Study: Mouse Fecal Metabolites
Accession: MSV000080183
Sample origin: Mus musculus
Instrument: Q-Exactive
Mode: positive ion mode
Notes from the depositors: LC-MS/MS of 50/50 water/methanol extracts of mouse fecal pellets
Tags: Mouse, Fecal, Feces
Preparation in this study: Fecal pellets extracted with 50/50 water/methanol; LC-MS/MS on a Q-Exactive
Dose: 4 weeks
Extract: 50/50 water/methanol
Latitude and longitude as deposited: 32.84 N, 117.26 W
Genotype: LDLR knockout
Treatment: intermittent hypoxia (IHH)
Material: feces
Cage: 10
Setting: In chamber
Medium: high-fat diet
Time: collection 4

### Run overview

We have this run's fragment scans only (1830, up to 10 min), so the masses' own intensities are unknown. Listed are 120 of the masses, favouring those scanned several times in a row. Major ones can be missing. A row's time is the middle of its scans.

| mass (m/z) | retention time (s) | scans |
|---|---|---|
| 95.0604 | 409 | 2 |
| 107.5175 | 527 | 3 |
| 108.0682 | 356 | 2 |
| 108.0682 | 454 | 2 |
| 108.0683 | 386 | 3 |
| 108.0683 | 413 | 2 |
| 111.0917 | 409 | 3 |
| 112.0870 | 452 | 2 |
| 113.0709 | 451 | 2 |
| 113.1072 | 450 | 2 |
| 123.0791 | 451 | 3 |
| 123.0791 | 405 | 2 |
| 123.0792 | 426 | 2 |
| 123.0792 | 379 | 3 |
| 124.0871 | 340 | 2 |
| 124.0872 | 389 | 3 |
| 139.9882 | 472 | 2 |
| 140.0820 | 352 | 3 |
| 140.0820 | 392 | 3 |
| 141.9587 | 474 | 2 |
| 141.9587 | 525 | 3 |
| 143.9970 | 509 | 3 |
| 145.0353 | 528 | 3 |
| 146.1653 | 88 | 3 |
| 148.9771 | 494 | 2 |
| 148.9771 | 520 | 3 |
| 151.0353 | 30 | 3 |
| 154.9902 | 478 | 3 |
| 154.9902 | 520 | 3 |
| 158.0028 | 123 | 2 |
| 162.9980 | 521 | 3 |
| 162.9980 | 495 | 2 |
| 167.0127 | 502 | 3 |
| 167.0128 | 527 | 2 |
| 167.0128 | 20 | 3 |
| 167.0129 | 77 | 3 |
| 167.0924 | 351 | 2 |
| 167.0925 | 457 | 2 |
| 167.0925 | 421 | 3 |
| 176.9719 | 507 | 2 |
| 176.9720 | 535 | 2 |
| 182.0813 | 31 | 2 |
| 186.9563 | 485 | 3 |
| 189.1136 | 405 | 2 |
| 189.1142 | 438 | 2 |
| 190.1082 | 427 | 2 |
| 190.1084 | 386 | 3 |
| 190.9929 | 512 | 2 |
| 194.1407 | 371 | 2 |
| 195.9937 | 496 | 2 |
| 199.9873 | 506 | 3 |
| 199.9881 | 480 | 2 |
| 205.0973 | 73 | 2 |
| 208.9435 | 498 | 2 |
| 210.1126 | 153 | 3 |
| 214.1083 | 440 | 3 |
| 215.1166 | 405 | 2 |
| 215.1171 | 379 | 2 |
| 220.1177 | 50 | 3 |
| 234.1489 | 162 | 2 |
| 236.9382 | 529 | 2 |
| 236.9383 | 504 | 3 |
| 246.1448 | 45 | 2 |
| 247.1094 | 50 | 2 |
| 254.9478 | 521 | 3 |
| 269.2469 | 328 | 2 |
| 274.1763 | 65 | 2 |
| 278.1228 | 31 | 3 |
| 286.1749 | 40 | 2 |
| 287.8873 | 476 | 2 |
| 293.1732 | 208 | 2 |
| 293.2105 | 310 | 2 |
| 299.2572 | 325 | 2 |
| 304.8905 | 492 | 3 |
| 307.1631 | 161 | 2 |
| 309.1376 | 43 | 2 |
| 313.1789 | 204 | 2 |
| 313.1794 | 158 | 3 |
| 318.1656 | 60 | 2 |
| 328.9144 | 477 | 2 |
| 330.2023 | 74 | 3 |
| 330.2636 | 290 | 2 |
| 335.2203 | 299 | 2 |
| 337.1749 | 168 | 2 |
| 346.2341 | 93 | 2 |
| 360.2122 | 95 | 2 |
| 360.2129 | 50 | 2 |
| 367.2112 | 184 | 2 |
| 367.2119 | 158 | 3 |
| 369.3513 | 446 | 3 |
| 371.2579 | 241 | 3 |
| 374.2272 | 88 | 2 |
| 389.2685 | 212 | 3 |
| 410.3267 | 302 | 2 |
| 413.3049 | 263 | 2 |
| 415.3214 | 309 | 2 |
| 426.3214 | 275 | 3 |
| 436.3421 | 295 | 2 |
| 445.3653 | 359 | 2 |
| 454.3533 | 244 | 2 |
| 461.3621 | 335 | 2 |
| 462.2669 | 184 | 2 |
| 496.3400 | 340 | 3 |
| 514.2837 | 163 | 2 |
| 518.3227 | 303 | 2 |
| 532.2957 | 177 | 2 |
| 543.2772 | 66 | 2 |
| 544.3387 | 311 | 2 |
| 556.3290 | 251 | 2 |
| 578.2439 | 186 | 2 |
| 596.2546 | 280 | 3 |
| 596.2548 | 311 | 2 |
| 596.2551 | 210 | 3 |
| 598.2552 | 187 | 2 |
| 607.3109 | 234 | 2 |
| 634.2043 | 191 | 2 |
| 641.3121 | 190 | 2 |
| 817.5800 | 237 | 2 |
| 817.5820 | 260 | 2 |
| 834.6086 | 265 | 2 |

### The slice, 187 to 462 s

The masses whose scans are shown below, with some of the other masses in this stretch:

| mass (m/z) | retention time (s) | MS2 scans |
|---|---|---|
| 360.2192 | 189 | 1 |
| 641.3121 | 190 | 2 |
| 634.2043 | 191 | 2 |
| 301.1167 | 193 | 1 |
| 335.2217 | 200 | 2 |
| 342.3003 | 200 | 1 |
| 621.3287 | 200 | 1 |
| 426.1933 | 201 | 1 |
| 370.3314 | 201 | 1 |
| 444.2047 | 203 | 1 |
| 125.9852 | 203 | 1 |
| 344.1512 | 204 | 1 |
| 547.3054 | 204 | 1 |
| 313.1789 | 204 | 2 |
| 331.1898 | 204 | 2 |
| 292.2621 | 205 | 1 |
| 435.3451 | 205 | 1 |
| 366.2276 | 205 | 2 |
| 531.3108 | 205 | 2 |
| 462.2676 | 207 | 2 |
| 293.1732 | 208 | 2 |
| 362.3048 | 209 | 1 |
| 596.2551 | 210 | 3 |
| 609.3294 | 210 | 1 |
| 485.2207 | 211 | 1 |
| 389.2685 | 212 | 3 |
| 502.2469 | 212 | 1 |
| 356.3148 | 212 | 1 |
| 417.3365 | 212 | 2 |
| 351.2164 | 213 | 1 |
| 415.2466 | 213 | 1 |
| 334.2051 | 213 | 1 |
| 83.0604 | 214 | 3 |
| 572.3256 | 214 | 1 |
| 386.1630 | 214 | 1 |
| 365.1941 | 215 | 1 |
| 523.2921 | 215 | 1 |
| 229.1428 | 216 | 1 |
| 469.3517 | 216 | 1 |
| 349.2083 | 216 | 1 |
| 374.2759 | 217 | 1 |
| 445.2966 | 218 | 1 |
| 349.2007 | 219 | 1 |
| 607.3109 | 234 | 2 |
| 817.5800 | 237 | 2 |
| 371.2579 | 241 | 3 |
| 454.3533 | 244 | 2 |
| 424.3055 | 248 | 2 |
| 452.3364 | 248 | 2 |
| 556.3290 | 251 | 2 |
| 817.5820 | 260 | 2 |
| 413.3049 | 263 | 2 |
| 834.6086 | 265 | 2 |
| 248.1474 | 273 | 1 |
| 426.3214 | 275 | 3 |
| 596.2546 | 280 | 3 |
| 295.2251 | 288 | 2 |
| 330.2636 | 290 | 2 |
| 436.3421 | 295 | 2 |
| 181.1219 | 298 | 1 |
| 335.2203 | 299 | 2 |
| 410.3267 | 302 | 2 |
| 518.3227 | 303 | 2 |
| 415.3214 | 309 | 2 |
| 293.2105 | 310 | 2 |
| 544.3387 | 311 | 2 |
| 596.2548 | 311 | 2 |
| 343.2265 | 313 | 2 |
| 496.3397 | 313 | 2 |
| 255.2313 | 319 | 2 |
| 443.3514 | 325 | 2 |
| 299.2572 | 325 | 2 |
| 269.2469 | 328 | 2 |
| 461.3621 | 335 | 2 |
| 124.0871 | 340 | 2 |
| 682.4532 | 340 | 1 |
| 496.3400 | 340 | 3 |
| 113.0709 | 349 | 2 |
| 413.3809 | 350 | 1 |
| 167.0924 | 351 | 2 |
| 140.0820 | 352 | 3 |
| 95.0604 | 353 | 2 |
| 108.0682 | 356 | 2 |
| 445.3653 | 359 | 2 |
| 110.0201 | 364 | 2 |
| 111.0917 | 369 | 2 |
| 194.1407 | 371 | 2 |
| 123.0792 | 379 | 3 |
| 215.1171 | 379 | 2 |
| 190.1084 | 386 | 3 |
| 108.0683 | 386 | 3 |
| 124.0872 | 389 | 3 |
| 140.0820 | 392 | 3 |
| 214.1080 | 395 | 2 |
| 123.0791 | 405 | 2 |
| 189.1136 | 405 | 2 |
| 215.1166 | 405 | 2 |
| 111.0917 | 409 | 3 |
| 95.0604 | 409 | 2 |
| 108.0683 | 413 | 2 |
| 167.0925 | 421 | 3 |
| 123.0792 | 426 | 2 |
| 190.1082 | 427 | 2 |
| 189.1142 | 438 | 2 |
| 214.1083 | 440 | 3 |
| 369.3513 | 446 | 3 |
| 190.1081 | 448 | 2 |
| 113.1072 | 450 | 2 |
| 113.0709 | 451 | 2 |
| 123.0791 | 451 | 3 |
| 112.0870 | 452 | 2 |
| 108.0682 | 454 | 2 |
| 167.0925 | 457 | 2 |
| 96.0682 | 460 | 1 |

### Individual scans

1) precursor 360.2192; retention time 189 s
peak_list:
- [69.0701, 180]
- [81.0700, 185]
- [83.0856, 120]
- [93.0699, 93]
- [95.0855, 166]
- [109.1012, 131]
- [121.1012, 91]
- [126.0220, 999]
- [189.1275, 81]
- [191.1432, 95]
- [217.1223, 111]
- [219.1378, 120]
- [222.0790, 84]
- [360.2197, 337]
Composition C18H34NO4S+; not identified further. (p = 0.95). Likely class: Fatty Acyls. A better scan would help confirm this.
Peaks: 69.0701 = C5H9+; 81.0700 = C6H9+; 83.0856 = C6H11+; 93.0699 = C7H9+; 95.0855 = C7H11+; 109.1012 = C8H13+; 121.1012 = C9H13+; 126.0220 = C2H8NO3S+; 189.1275 = C13H17O+; 191.1432 = C13H19O+; 222.0790 = C8H16NO4S+ loss of C10H18; 360.2197 = precursor

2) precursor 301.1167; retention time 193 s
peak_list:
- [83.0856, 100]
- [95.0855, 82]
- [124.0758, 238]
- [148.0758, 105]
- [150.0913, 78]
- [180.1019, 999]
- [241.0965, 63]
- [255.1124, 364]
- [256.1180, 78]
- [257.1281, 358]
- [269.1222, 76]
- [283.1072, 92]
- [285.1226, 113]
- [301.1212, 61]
C16H17N2O4+; most likely C16H16N2O4 as [M+H]+. No structure assigned. (p = 0.89).
Peaks: 83.0856 = C6H11+; 95.0855 = C7H11+; 124.0758 = C7H10NO+ loss of C9H7NO3; 148.0758 = C9H10NO+ loss of C7H7NO3; 150.0913 = C9H12NO+ loss of C7H5NO3; 180.1019 = C10H14NO2+ loss of C6H3NO2; 241.0965 = C14H13N2O2+ loss of C2H4O2; 255.1124 = C15H15N2O2+ loss of CH2O2; 257.1281 = C15H17N2O2+ loss of CO2; 283.1072 = C16H15N2O3+ loss of H2O; 301.1212 = precursor

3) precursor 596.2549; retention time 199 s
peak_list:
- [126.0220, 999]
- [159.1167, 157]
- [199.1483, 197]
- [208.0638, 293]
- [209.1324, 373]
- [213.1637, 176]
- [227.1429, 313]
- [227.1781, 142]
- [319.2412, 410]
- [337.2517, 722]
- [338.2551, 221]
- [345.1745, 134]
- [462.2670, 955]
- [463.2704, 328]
[M+H]+ of C26H45NO10S2; a weak lead is 3-Sulfocholyltaurine, CC(CCC(=O)NCCS(=O)(=O)O)C1CCC2C3C(O)CC4CC(OS(=O)(=O)O)CCC4(C)C3CC(O)C12C or something close to it. (p = 0.52). Likely class: Steroids and steroid derivatives.
Peaks: 126.0220 = C2H8NO3S+; 159.1167 = C12H15+; 199.1483 = C15H19+; 208.0638 = C7H14NO4S+; 209.1324 = C16H17+; 213.1637 = C16H21+; 227.1429 = C16H19O+; 227.1781 = C17H23+; 319.2412 = C24H31+; 337.2517 = C24H33O+; 462.2670 = C22H40NO9+ loss of C4H6OS2
Structure candidates for C26H45NO10S2 [M+H]+, most likely first: 3-Sulfocholyltaurine, CC(CCC(=O)NCCS(=O)(=O)O)C1CCC2C3C(O)CC4CC(OS(=O)(=O)O)CCC4(C)C3CC(O)C12C 0.40; CC(CCC(=O)NCCS(=O)(=O)O)C1CCC2C3C(OS(=O)(=O)O)CC4CC(O)CCC4(C)C3CC(O)C12C 0.13; CC(CCC(=O)NCCS(=O)(=O)O)C1CCC2C3C(OS(=O)(=O)O)C(O)C4CC(O)CCC4(C)C3CCC12C 0.06; none of these 0.41

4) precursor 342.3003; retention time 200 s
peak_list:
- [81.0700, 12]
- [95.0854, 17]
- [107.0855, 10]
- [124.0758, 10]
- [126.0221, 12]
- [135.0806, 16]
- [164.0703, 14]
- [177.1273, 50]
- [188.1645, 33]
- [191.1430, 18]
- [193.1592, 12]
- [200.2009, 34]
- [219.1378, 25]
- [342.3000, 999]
Best ion formula, uncertain: C20H40NO3+. (p = 0.73).
Peaks: 81.0700 = C6H9+; 95.0854 = C7H11+; 107.0855 = C8H11+; 124.0758 = C7H10NO+; 135.0806 = C9H11O+; 177.1273 = C12H17O+; 188.1645 = C10H22NO2+ loss of C10H18O; 200.2009 = C12H26NO+ loss of C8H14O2; 342.3000 = precursor

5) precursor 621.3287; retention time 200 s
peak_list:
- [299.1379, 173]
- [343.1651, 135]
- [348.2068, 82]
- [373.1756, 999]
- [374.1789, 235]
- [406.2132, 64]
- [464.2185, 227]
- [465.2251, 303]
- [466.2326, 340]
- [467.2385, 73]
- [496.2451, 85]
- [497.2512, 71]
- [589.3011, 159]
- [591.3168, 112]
Best ion formula, uncertain: C34H45N4O7+. (p = 0.74).
Peaks: 299.1379 = C17H19N2O3+; 343.1651 = C19H23N2O4+; 348.2068 = C22H26N3O+; 373.1756 = C20H25N2O5+; 406.2132 = C24H28N3O3+; 464.2185 = C26H30N3O5+ loss of C8H15NO2; 465.2251 = C28H33O6+ loss of C6H12N4O; 466.2326 = C26H32N3O5+ loss of C8H13NO2; 497.2512 = C29H37O7+ loss of C5H8N4; 589.3011 = C33H41N4O6+ loss of CH4O; 591.3168 = C33H43N4O6+ loss of CH2O

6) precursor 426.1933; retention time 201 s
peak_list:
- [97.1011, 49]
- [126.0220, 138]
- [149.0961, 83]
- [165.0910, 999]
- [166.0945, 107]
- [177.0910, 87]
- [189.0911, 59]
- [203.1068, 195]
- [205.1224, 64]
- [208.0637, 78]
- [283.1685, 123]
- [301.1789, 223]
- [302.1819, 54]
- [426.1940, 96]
C21H32NO6S+; most likely C21H31NO6S as [M+H]+. No structure assigned. (p = 0.83).
Peaks: 97.1011 = C7H13+; 126.0220 = C2H8NO3S+; 149.0961 = C10H13O+; 165.0910 = C10H13O2+; 177.0910 = C11H13O2+; 189.0911 = C12H13O2+; 203.1068 = C13H15O2+; 205.1224 = C13H17O2+; 208.0637 = C7H14NO4S+; 283.1685 = C19H23O2+; 301.1789 = C19H25O3+ loss of C2H7NO3S; 426.1940 = precursor

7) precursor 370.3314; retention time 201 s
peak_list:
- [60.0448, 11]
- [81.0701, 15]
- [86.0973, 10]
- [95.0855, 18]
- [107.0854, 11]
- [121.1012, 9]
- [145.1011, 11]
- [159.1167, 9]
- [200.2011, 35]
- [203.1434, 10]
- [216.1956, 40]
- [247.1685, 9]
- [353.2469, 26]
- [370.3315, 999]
Best ion formula, uncertain: C22H44NO3+. (p = 0.59).
Peaks: 60.0448 = C2H6NO+; 81.0701 = C6H9+; 86.0973 = C5H12N+; 95.0855 = C7H11+; 107.0854 = C8H11+; 121.1012 = C9H13+; 145.1011 = C11H13+; 159.1167 = C12H15+; 200.2011 = C12H26NO+ loss of C10H18O2; 203.1434 = C14H19O+; 216.1956 = C12H26NO2+ loss of C10H18O; 370.3315 = precursor

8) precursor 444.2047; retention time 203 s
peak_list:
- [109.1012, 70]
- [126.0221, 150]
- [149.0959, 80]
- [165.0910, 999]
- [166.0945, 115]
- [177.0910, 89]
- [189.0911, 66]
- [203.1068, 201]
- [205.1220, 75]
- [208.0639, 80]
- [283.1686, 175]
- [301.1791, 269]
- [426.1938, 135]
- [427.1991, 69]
Mass differences fit H2O to 426.1938. By mass alone: 109.1012 C8H13+. No confident formula. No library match.

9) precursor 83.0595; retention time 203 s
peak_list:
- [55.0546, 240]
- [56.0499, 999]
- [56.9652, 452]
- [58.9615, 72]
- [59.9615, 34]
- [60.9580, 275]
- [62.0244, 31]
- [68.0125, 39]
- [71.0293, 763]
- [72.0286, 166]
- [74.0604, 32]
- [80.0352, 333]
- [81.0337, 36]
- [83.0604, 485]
By mass alone: 56.0499 C3H6N+, 55.0546 C4H7+. No confident formula. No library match.

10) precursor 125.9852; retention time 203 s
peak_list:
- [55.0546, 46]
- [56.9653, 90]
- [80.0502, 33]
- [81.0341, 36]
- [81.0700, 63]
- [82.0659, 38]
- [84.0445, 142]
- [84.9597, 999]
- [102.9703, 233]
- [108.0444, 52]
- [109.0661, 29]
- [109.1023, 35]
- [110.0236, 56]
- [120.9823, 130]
Reads as calcium adduct ion (CaC3H4NO2+). (p = 0.65)

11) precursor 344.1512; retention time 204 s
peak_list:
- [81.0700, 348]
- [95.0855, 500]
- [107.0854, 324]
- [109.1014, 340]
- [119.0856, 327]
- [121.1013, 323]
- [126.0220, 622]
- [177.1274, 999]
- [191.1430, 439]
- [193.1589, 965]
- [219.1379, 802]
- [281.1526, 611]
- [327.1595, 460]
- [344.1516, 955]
Best ion formula, uncertain: C16H26NO5S+. A better scan would help confirm this. (p = 0.76).
Peaks: 81.0700 = C6H9+; 95.0855 = C7H11+; 107.0854 = C8H11+; 109.1014 = C8H13+; 119.0856 = C9H11+; 121.1013 = C9H13+; 126.0220 = C2H8NO3S+; 177.1274 = C12H17O+ loss of C4H9NO4S; 191.1430 = C13H19O+ loss of C3H7NO4S; 193.1589 = C13H21O+ loss of C3H5NO4S; 219.1379 = C14H19O2+ loss of C2H7NO3S; 344.1516 = precursor

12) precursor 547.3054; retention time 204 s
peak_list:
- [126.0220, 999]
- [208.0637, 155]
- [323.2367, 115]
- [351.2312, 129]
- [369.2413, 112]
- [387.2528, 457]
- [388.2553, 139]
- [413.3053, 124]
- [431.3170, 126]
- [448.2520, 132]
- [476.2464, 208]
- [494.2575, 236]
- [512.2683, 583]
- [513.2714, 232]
Best ion formula, uncertain: C26H47N2O8S+. This ion alone may not settle the call. (p = 0.81).
Peaks: 126.0220 = C2H8NO3S+; 208.0637 = C7H14NO4S+; 387.2528 = C24H35O4+; 431.3170 = C24H47O4S+ loss of C2N2O4; 448.2520 = C25H38NO4S+; 476.2464 = C26H38NO5S+; 494.2575 = C26H40NO6S+ loss of 2 H2O + NH3; 512.2683 = C26H42NO7S+ loss of H2O + NH3

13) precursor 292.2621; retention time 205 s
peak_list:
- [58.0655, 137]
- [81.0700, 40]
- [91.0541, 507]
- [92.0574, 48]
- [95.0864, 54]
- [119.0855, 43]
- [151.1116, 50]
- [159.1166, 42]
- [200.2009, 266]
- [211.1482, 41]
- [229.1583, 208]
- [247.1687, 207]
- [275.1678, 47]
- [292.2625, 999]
C19H34NO+; most likely C19H34NO as [M]+. No structure assigned. (p = 0.85).
Peaks: 58.0655 = C3H8N+; 81.0700 = C6H9+; 91.0541 = C7H7+; 95.0864 = C7H11+ loss of C12H23NO; 119.0855 = C9H11+ loss of C10H23NO; 151.1116 = C10H15O+ loss of C9H19N; 159.1166 = C12H15+; 200.2009 = C12H26NO+ loss of C7H8; 292.2625 = precursor
Structure candidates for C19H34NO [M]+, most likely first: C[N+](C)(CCCCCCCCCCO)Cc1ccccc1 (in silico) 0.17; none of these 0.83

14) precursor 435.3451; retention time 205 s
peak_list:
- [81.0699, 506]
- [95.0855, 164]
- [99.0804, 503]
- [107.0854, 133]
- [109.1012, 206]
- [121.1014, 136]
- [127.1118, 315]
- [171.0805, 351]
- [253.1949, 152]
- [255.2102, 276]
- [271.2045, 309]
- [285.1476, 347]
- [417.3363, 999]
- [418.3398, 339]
C27H47O4+; most likely C27H46O4 as [M+H]+. No structure assigned. (p = 0.82).
Peaks: 81.0699 = C6H9+; 95.0855 = C7H11+; 99.0804 = C6H11O+; 107.0854 = C8H11+; 109.1012 = C8H13+; 121.1014 = C9H13+; 127.1118 = C8H15O+; 171.0805 = C12H11O+; 417.3363 = C27H45O3+ loss of H2O

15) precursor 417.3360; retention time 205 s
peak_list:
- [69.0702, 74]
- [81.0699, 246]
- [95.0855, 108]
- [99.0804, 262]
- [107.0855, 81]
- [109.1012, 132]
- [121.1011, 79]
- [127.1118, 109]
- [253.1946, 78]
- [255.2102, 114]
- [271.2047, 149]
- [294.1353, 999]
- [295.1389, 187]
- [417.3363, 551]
Composition C27H45O3+; not identified further.

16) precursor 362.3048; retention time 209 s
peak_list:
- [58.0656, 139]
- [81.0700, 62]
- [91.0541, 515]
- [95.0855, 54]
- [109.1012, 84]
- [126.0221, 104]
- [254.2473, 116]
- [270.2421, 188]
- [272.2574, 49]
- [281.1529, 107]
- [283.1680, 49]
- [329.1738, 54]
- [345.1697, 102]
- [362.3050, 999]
[M]+ of C23H40NO2; a weak lead is C[N+](C)(CCCCCCCCCCCCCC(=O)O)Cc1ccccc1 or something close to it. (p = 0.62).
Peaks: 58.0656 = C3H8N+; 81.0700 = C6H9+; 91.0541 = C7H7+; 95.0855 = C7H11+; 109.1012 = C8H13+; 254.2473 = C16H32NO+ loss of C7H8O; 270.2421 = C16H32NO2+ loss of C7H8; 272.2574 = C16H34NO2+ loss of C7H6; 362.3050 = precursor

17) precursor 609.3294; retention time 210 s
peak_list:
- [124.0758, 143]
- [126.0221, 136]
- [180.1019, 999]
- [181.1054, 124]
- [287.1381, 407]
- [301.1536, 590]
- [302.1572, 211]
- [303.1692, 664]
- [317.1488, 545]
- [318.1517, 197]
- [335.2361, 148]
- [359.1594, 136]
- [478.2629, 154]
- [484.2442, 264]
C33H45N4O7+; most likely C33H44N4O7 as [M+H]+. No structure assigned. (p = 0.82).
Peaks: 124.0758 = C7H10NO+; 180.1019 = C10H14NO2+; 287.1381 = C16H19N2O3+; 301.1536 = C17H21N2O3+; 303.1692 = C17H23N2O3+; 317.1488 = C17H21N2O4+; 335.2361 = C24H31O+; 359.1594 = C19H23N2O5+; 478.2629 = C32H34N2O2+•; 484.2442 = C26H34N3O6+ loss of C7H11NO
Structure candidates for C33H44N4O7 [M+H]+, most likely first: CCC1=C(C)C(Cc2[nH]c(Cc3[nH]c(CC4NC(=O)C(C)=C4CCO)c(C)c3CCC(=O)O)c(CCC(=O)O)c2C)NC1=O 0.10; none of these 0.90

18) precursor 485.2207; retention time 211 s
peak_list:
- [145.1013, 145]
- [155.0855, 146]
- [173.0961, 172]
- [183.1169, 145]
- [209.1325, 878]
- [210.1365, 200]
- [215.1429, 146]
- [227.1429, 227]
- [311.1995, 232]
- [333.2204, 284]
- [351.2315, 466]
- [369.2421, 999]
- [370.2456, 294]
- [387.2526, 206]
C24H37O8S+; most likely C24H36O8S as [M+H]+. No structure assigned. (p = 0.87). Likely class: Steroids and steroid derivatives.
Peaks: 145.1013 = C11H13+; 155.0855 = C12H11+; 173.0961 = C12H13O+; 183.1169 = C14H15+; 209.1325 = C16H17+; 215.1429 = C15H19O+; 227.1429 = C16H19O+; 311.1995 = C21H27O2+; 387.2526 = C24H35O4+ loss of H2O4S

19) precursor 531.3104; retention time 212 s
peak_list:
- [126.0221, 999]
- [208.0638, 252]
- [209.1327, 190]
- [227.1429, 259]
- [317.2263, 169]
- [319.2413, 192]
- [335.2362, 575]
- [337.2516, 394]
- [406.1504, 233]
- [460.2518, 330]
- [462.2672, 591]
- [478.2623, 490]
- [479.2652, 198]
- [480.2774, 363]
Best ion formula, uncertain: C26H47N2O7S+. (p = 0.67).
Peaks: 126.0221 = C2H8NO3S+; 208.0638 = C7H14NO4S+; 227.1429 = C16H19O+; 460.2518 = C26H38NO4S+; 478.2623 = C26H40NO5S+ loss of 2 H2O + NH3
Structure candidates for C26H43NO7S [M+NH4]+, most likely first: CC(CCC(=O)NCCS(=O)(=O)O)C1CCC2C3C(=O)C(O)C4CC(O)CCC4(C)C3CCC12C (in silico) 0.14; none of these 0.86

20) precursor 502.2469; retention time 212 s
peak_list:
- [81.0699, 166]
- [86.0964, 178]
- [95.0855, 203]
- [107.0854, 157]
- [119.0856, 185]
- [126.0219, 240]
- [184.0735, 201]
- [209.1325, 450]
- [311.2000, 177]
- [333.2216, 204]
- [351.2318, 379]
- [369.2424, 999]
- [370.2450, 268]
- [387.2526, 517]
Elutes with scan 18, and the two masses fit one molecule, C24H36O8S, as [M+H]+ there and [M+NH4]+ here. So this ion is probably C24H40NO8S+.
Peaks: 81.0699 = C6H9+; 95.0855 = C7H11+; 107.0854 = C8H11+; 119.0856 = C9H11+; 209.1325 = C16H17+; 311.2000 = C21H27O2+

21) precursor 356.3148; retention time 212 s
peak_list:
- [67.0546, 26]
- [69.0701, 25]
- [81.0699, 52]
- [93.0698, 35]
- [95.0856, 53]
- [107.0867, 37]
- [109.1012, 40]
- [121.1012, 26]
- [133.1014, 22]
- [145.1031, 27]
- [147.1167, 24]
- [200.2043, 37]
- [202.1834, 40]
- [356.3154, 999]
Best ion formula, uncertain: C21H42NO3+.

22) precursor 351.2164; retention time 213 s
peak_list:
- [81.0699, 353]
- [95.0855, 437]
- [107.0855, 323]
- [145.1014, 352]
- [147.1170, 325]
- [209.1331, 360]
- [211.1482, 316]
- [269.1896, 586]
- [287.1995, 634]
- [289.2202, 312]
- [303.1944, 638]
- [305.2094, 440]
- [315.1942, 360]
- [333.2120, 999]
Mass differences fit 2 H2O to 315.1942, CH2O2 + H2O to 287.1995. By mass alone: 147.1170 C11H15+, 145.1014 C11H13+, 107.0855 C8H11+, 95.0855 C7H11+, 81.0699 C6H9+. No confident formula. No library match.

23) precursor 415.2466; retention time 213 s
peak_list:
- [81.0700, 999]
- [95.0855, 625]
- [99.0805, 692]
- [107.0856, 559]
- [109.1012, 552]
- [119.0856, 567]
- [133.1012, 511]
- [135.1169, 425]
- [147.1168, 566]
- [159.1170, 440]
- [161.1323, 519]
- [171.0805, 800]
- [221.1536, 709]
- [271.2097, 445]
By mass alone: 161.1323 C12H17+, 159.1170 C12H15+, 147.1168 C11H15+, 135.1169 C10H15+, 133.1012 C10H13+, 119.0856 C9H11+, 109.1012 C8H13+, 107.0856 C8H11+, 95.0855 C7H11+, 81.0700 C6H9+. No confident formula. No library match.

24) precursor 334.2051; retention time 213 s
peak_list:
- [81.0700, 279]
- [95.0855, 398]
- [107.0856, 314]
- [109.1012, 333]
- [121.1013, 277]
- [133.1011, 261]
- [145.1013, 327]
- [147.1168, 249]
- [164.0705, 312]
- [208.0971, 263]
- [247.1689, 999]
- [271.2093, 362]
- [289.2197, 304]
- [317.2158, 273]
By mass alone: 147.1168 C11H15+, 145.1013 C11H13+, 133.1011 C10H13+, 121.1013 C9H13+, 109.1012 C8H13+, 107.0856 C8H11+, 95.0855 C7H11+, 81.0700 C6H9+. Candidate ion formulas, none certain: C16H32NO4S+ 0.12. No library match.

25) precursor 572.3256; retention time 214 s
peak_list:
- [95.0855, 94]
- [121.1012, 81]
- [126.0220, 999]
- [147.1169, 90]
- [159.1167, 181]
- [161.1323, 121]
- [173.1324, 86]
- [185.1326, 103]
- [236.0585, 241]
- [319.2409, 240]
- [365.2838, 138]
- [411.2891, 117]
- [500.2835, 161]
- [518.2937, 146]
C29H50NO8S+; most likely C29H49NO8S as [M+H]+. No structure assigned. (p = 0.74). Likely class: Steroids and steroid derivatives.
Peaks: 95.0855 = C7H11+; 121.1012 = C9H13+; 126.0220 = C2H8NO3S+; 147.1169 = C11H15+; 159.1167 = C12H15+; 161.1323 = C12H17+; 173.1324 = C13H17+; 185.1326 = C14H17+; 236.0585 = C8H14NO5S+; 365.2838 = C26H37O+; 411.2891 = C27H39O3+; 500.2835 = C29H42NO4S+; 518.2937 = C29H44NO5S+ loss of 3 H2O

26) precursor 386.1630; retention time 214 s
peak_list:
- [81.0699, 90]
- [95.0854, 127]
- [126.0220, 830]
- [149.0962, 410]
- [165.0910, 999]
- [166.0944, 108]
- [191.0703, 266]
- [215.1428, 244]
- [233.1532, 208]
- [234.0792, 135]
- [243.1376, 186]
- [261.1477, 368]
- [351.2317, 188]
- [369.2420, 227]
C18H28NO6S+; most likely C18H27NO6S as [M+H]+. No structure assigned. (p = 0.90).
Peaks: 81.0699 = C6H9+; 95.0854 = C7H11+; 126.0220 = C2H8NO3S+; 149.0962 = C10H13O+; 165.0910 = C10H13O2+; 191.0703 = C11H11O3+ loss of C7H17NO3S; 215.1428 = C15H19O+ loss of C3H9NO5S; 233.1532 = C15H21O2+ loss of C3H7NO4S; 234.0792 = C9H16NO4S+ loss of C9H12O2; 243.1376 = C16H19O2+; 261.1477 = C16H21O3+ loss of C2H7NO3S
Structure candidates for C18H27NO6S [M+H]+, most likely first: alpha-CEHC taurine, Cc1c(C)c2c(c(C)c1O)CCC(C)(CCC(=O)NCCS(=O)(=O)O)O2 0.32; none of these 0.68

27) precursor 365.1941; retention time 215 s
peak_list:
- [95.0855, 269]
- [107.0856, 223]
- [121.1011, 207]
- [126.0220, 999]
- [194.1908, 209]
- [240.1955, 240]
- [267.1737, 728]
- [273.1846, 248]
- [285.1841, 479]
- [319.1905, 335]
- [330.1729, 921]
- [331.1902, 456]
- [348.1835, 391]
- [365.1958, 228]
Best ion formula, uncertain: C20H29O6+. (p = 0.58).
Peaks: 95.0855 = C7H11+; 107.0856 = C8H11+; 121.1011 = C9H13+; 267.1737 = C19H23O+; 273.1846 = C18H25O2+ loss of C2H4O4; 285.1841 = C19H25O2+ loss of CH4O4; 319.1905 = C19H27O4+ loss of CH2O2; 365.1958 = precursor

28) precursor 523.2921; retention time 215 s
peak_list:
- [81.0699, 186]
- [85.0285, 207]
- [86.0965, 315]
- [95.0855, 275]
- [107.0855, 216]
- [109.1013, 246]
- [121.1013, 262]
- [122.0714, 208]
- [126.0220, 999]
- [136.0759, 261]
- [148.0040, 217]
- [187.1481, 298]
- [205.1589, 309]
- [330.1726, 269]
By mass alone: 121.1013 C9H13+, 109.1013 C8H13+, 107.0855 C8H11+, 95.0855 C7H11+, 86.0965 C5H12N+, 85.0285 C4H5O2+, 81.0699 C6H9+. No confident formula. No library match.

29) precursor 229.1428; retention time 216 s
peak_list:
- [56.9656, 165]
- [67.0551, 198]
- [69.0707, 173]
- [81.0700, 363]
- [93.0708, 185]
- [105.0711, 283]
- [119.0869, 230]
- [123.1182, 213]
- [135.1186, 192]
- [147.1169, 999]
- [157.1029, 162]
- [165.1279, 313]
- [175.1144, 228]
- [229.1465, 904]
Mass differences fit CH2O2 + H2O to 165.1279. By mass alone: 165.1279 C11H17O+, 93.0708 C7H9+, 81.0700 C6H9+, 69.0707 C5H9+, 67.0551 C5H7+. No confident formula. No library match.

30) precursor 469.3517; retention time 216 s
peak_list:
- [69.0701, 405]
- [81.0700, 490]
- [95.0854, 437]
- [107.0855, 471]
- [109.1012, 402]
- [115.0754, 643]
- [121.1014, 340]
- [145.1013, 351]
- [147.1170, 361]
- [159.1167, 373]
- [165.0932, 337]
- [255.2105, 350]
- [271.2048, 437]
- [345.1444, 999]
By mass alone: 159.1167 C12H15+, 147.1170 C11H15+, 145.1013 C11H13+, 121.1014 C9H13+, 109.1012 C8H13+, 107.0855 C8H11+, 95.0854 C7H11+, 81.0700 C6H9+, 69.0701 C5H9+. No confident formula. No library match.

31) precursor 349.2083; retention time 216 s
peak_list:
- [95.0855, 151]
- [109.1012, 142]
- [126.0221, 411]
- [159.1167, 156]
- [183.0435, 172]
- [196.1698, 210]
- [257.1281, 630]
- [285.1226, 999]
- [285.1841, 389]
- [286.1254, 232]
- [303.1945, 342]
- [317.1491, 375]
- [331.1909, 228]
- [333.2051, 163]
By mass alone: 109.1012 C8H13+, 95.0855 C7H11+. No confident formula. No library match.

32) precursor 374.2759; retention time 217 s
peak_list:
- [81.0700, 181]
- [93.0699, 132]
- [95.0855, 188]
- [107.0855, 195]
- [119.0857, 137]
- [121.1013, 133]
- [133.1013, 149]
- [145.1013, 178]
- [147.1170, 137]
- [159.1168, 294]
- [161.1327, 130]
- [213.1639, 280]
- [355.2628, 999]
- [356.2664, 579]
Composition C24H37O3+; not identified further. (p = 0.96) Likely class: Steroids and steroid derivatives. The selected precursor is its M+1 isotope peak.

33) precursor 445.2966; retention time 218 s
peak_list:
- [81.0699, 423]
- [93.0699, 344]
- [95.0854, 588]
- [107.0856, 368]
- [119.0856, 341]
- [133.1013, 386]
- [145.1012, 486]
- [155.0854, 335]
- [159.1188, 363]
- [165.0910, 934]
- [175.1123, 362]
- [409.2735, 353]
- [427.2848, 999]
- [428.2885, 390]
Composition C27H41O5+; not identified further. A better scan would help confirm this. (p = 0.97).
Peaks: 81.0699 = C6H9+; 93.0699 = C7H9+; 95.0854 = C7H11+; 107.0856 = C8H11+; 119.0856 = C9H11+; 133.1013 = C10H13+; 145.1012 = C11H13+; 155.0854 = C12H11+; 165.0910 = C10H13O2+; 175.1123 = C12H15O+; 409.2735 = C27H37O3+ loss of 2 H2O; 427.2848 = C27H39O4+ loss of H2O

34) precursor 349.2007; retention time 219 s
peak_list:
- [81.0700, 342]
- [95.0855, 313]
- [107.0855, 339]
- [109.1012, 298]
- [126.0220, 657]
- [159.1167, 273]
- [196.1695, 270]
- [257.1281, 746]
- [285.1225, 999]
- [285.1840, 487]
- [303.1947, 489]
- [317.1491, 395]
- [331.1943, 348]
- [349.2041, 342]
C20H29O5+; most likely C20H28O5 as [M+H]+. No structure assigned. (p = 0.89).
Peaks: 81.0700 = C6H9+; 95.0855 = C7H11+; 107.0855 = C8H11+; 109.1012 = C8H13+; 159.1167 = C12H15+ loss of C8H14O5; 285.1840 = C19H25O2+ loss of CH2O2 + H2O; 303.1947 = C19H27O3+ loss of CH2O2; 349.2041 = precursor

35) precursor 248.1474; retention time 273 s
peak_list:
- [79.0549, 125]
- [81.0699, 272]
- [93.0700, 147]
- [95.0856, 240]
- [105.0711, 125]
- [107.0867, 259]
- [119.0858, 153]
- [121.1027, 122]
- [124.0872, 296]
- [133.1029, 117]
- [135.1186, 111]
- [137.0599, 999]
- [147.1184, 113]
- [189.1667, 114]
Best ion formula, uncertain: C11H22NO5+. The call may need more than this one scan. (p = 0.56).
Peaks: 79.0549 = C6H7+; 81.0699 = C6H9+ loss of C5H13NO5; 93.0700 = C7H9+; 95.0856 = C7H11+ loss of C4H11NO5; 119.0858 = C9H11+; 137.0599 = C8H9O2+

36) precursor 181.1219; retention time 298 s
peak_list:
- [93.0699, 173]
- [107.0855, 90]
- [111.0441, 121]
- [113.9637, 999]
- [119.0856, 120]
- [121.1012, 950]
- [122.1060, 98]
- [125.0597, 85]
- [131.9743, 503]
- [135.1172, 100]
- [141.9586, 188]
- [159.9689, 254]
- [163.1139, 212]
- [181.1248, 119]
C11H17O2+; most likely C11H16O2 as [M+H]+. No structure assigned. Much of the strong signal is not assigned to this ion.

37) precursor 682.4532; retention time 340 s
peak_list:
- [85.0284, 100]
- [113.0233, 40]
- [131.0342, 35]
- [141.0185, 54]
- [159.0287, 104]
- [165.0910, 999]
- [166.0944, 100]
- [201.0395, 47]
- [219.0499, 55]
C37H64NO10+; most likely C37H60O10 as [M+NH4]+. No structure assigned. (p = 0.87).
Peaks: 85.0284 = C4H5O2+; 141.0185 = C6H5O4+; 159.0287 = C6H7O5+; 165.0910 = C10H13O2+; 201.0395 = C8H9O6+; 219.0499 = C8H11O7+

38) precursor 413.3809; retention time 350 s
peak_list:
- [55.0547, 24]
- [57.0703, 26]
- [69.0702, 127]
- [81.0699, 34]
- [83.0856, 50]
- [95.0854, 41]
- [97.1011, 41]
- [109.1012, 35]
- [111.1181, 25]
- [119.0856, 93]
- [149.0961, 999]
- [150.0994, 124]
C29H49O+; most likely C29H48O as [M+H]+. No structure assigned. (p = 0.76).
Peaks: 69.0702 = C5H9+; 83.0856 = C6H11+; 95.0854 = C7H11+; 97.1011 = C7H13+; 119.0856 = C9H11+; 149.0961 = C10H13O+
Structure candidates for C29H48O [M+H]+, most likely first: CC(C)=CCCC(C)CCCC(C)CCCC1(C)CCc2c(C)cc(C)c(C)c2O1 (in silico) 0.10; none of these 0.90

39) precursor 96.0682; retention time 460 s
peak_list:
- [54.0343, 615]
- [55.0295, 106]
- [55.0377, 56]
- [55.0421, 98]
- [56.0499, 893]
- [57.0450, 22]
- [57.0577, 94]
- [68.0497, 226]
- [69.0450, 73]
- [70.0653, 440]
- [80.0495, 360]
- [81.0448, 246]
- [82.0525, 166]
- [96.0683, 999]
By mass alone: 81.0448 C4H5N2+, 80.0495 C5H6N+, 69.0450 C3H5N2+, 68.0497 C4H6N+, 56.0499 C3H6N+, 55.0295 C2H3N2+, 54.0343 C3H4N+. No confident formula. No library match.

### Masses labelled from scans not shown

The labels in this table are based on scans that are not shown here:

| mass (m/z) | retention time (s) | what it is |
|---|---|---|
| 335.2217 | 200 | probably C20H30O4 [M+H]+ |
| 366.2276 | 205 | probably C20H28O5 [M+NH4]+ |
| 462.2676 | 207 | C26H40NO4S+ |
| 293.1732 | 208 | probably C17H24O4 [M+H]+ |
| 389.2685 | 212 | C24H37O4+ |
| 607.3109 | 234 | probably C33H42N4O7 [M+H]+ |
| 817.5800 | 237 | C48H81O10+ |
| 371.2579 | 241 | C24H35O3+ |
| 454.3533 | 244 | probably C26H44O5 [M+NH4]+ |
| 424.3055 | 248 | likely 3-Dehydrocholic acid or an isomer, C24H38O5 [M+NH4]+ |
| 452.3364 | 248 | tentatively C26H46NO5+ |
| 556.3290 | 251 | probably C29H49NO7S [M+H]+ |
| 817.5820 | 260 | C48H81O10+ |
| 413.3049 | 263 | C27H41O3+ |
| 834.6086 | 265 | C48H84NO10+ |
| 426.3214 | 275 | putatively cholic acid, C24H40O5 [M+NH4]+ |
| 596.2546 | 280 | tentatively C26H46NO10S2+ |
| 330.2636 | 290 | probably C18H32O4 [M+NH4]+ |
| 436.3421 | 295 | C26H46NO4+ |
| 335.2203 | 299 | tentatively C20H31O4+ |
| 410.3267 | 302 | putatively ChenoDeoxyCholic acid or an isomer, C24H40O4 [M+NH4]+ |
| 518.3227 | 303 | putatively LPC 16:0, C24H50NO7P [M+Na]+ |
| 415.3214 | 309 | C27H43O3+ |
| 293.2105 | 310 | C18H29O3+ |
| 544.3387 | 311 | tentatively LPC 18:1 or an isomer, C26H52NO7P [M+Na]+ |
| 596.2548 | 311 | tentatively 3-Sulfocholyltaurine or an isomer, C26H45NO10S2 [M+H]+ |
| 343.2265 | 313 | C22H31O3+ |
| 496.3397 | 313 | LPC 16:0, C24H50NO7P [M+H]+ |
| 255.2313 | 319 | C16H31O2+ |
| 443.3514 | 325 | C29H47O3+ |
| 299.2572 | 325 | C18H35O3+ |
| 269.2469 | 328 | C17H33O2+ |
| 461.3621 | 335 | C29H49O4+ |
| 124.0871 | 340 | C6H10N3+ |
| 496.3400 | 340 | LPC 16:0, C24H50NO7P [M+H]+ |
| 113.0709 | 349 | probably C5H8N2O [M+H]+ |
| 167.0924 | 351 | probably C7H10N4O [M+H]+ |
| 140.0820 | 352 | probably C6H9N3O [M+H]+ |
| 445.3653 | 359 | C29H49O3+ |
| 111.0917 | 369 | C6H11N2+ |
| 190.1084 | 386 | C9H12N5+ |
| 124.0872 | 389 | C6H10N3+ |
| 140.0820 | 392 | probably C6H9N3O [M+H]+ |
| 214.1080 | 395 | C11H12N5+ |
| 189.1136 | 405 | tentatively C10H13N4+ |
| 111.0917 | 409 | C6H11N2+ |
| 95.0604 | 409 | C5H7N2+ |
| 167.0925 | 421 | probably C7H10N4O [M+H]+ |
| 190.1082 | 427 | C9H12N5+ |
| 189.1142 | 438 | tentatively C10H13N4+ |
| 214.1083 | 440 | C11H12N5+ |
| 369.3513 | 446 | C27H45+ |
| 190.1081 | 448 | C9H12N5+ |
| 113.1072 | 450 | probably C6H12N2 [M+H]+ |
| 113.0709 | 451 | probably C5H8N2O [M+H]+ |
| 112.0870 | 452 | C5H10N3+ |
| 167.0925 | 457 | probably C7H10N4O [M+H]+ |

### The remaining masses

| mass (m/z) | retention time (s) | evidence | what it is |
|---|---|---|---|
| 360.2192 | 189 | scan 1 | probably C18H34NO4S+ |
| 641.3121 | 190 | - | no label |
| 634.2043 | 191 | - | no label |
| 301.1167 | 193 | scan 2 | probably C16H16N2O4 [M+H]+ |
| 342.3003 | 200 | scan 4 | tentatively C20H40NO3+ |
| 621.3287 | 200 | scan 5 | tentatively C34H45N4O7+ |
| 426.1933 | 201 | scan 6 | probably C21H31NO6S [M+H]+ |
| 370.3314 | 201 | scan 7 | tentatively C22H44NO3+ |
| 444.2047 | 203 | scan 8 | no label |
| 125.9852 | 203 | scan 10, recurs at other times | probably a calcium adduct ion (perhaps background, or a peak's tail) |
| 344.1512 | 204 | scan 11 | tentatively C16H26NO5S+ |
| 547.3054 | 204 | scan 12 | tentatively C26H47N2O8S+ |
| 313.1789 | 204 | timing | probably [M+H-2H2O]+ of the molecule that gives 366.2276 (C20H28O5) |
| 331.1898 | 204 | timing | probably [M+H-H2O]+ of the molecule that gives 366.2276 (C20H28O5) |
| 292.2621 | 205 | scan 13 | probably C19H34NO [M]+ |
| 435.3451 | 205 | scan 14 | probably C27H46O4 [M+H]+ |
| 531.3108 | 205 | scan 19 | tentatively C26H47N2O7S+ |
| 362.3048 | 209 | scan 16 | tentatively C[N+](C)(CCCCCCCCCCCCCC(=O)O)Cc1ccccc1 or an isomer, C23H40NO2 [M]+ |
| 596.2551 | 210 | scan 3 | tentatively 3-Sulfocholyltaurine or an isomer, C26H45NO10S2 [M+H]+ |
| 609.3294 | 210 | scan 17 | probably C33H44N4O7 [M+H]+ |
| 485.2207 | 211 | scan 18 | probably C24H36O8S [M+H]+ |
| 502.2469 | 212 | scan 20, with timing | probably [M+NH4]+ of the molecule that gives 485.2207 (C24H36O8S) |
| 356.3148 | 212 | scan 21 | tentatively C21H42NO3+ |
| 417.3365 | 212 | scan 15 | probably C27H45O3+ |
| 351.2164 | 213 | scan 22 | no label |
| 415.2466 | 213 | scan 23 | no label |
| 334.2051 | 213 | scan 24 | no label |
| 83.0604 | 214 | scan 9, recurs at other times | no label (perhaps background, or a peak's tail) |
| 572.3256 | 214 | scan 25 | probably C29H49NO8S [M+H]+ |
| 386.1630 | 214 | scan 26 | probably C18H27NO6S [M+H]+ |
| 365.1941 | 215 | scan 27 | tentatively C20H29O6+ |
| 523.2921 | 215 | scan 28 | no label |
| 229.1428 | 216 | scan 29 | no label |
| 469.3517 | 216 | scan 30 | no label |
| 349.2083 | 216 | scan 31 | no label |
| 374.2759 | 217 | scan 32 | perhaps an isotope peak of C24H37O3+ |
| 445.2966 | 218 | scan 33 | probably C27H41O5+ |
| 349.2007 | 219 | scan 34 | probably C20H28O5 [M+H]+ |
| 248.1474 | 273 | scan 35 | tentatively C11H22NO5+ |
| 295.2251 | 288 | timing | probably [M+H-H2O]+ of the molecule that gives 330.2636 (C18H32O4) |
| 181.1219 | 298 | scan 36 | probably C11H16O2 [M+H]+ (the spectrum may be mixed) |
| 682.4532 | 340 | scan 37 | probably C37H60O10 [M+NH4]+ |
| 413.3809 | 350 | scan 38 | probably C29H48O [M+H]+ |
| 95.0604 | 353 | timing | probably [M+H-H2O]+ of the molecule that gives 113.0709 (C5H8N2O) |
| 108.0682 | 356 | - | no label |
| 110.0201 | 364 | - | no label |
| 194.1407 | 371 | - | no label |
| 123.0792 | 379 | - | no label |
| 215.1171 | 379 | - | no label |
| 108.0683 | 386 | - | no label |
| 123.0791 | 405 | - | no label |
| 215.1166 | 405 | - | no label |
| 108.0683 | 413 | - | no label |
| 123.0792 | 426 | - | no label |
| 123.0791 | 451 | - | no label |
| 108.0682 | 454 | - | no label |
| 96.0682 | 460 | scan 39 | no label |

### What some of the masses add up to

- At 205 s, 3 masses probably come from one molecule, C20H28O5: 366.2276 [M+NH4]+, 331.1898 [M+H-H2O]+ and 313.1789 [M+H-2H2O]+.
- At 211 s, 2 masses probably come from one molecule, C24H36O8S: 485.2207 [M+H]+ and 502.2469 [M+NH4]+.
- At 290 s, 2 masses probably come from one molecule, C18H32O4: 330.2636 [M+NH4]+ and 295.2251 [M+H-H2O]+.
- At 349 s, 2 masses probably come from one molecule, C5H8N2O: 113.0709 [M+H]+ and 95.0604 [M+H-H2O]+.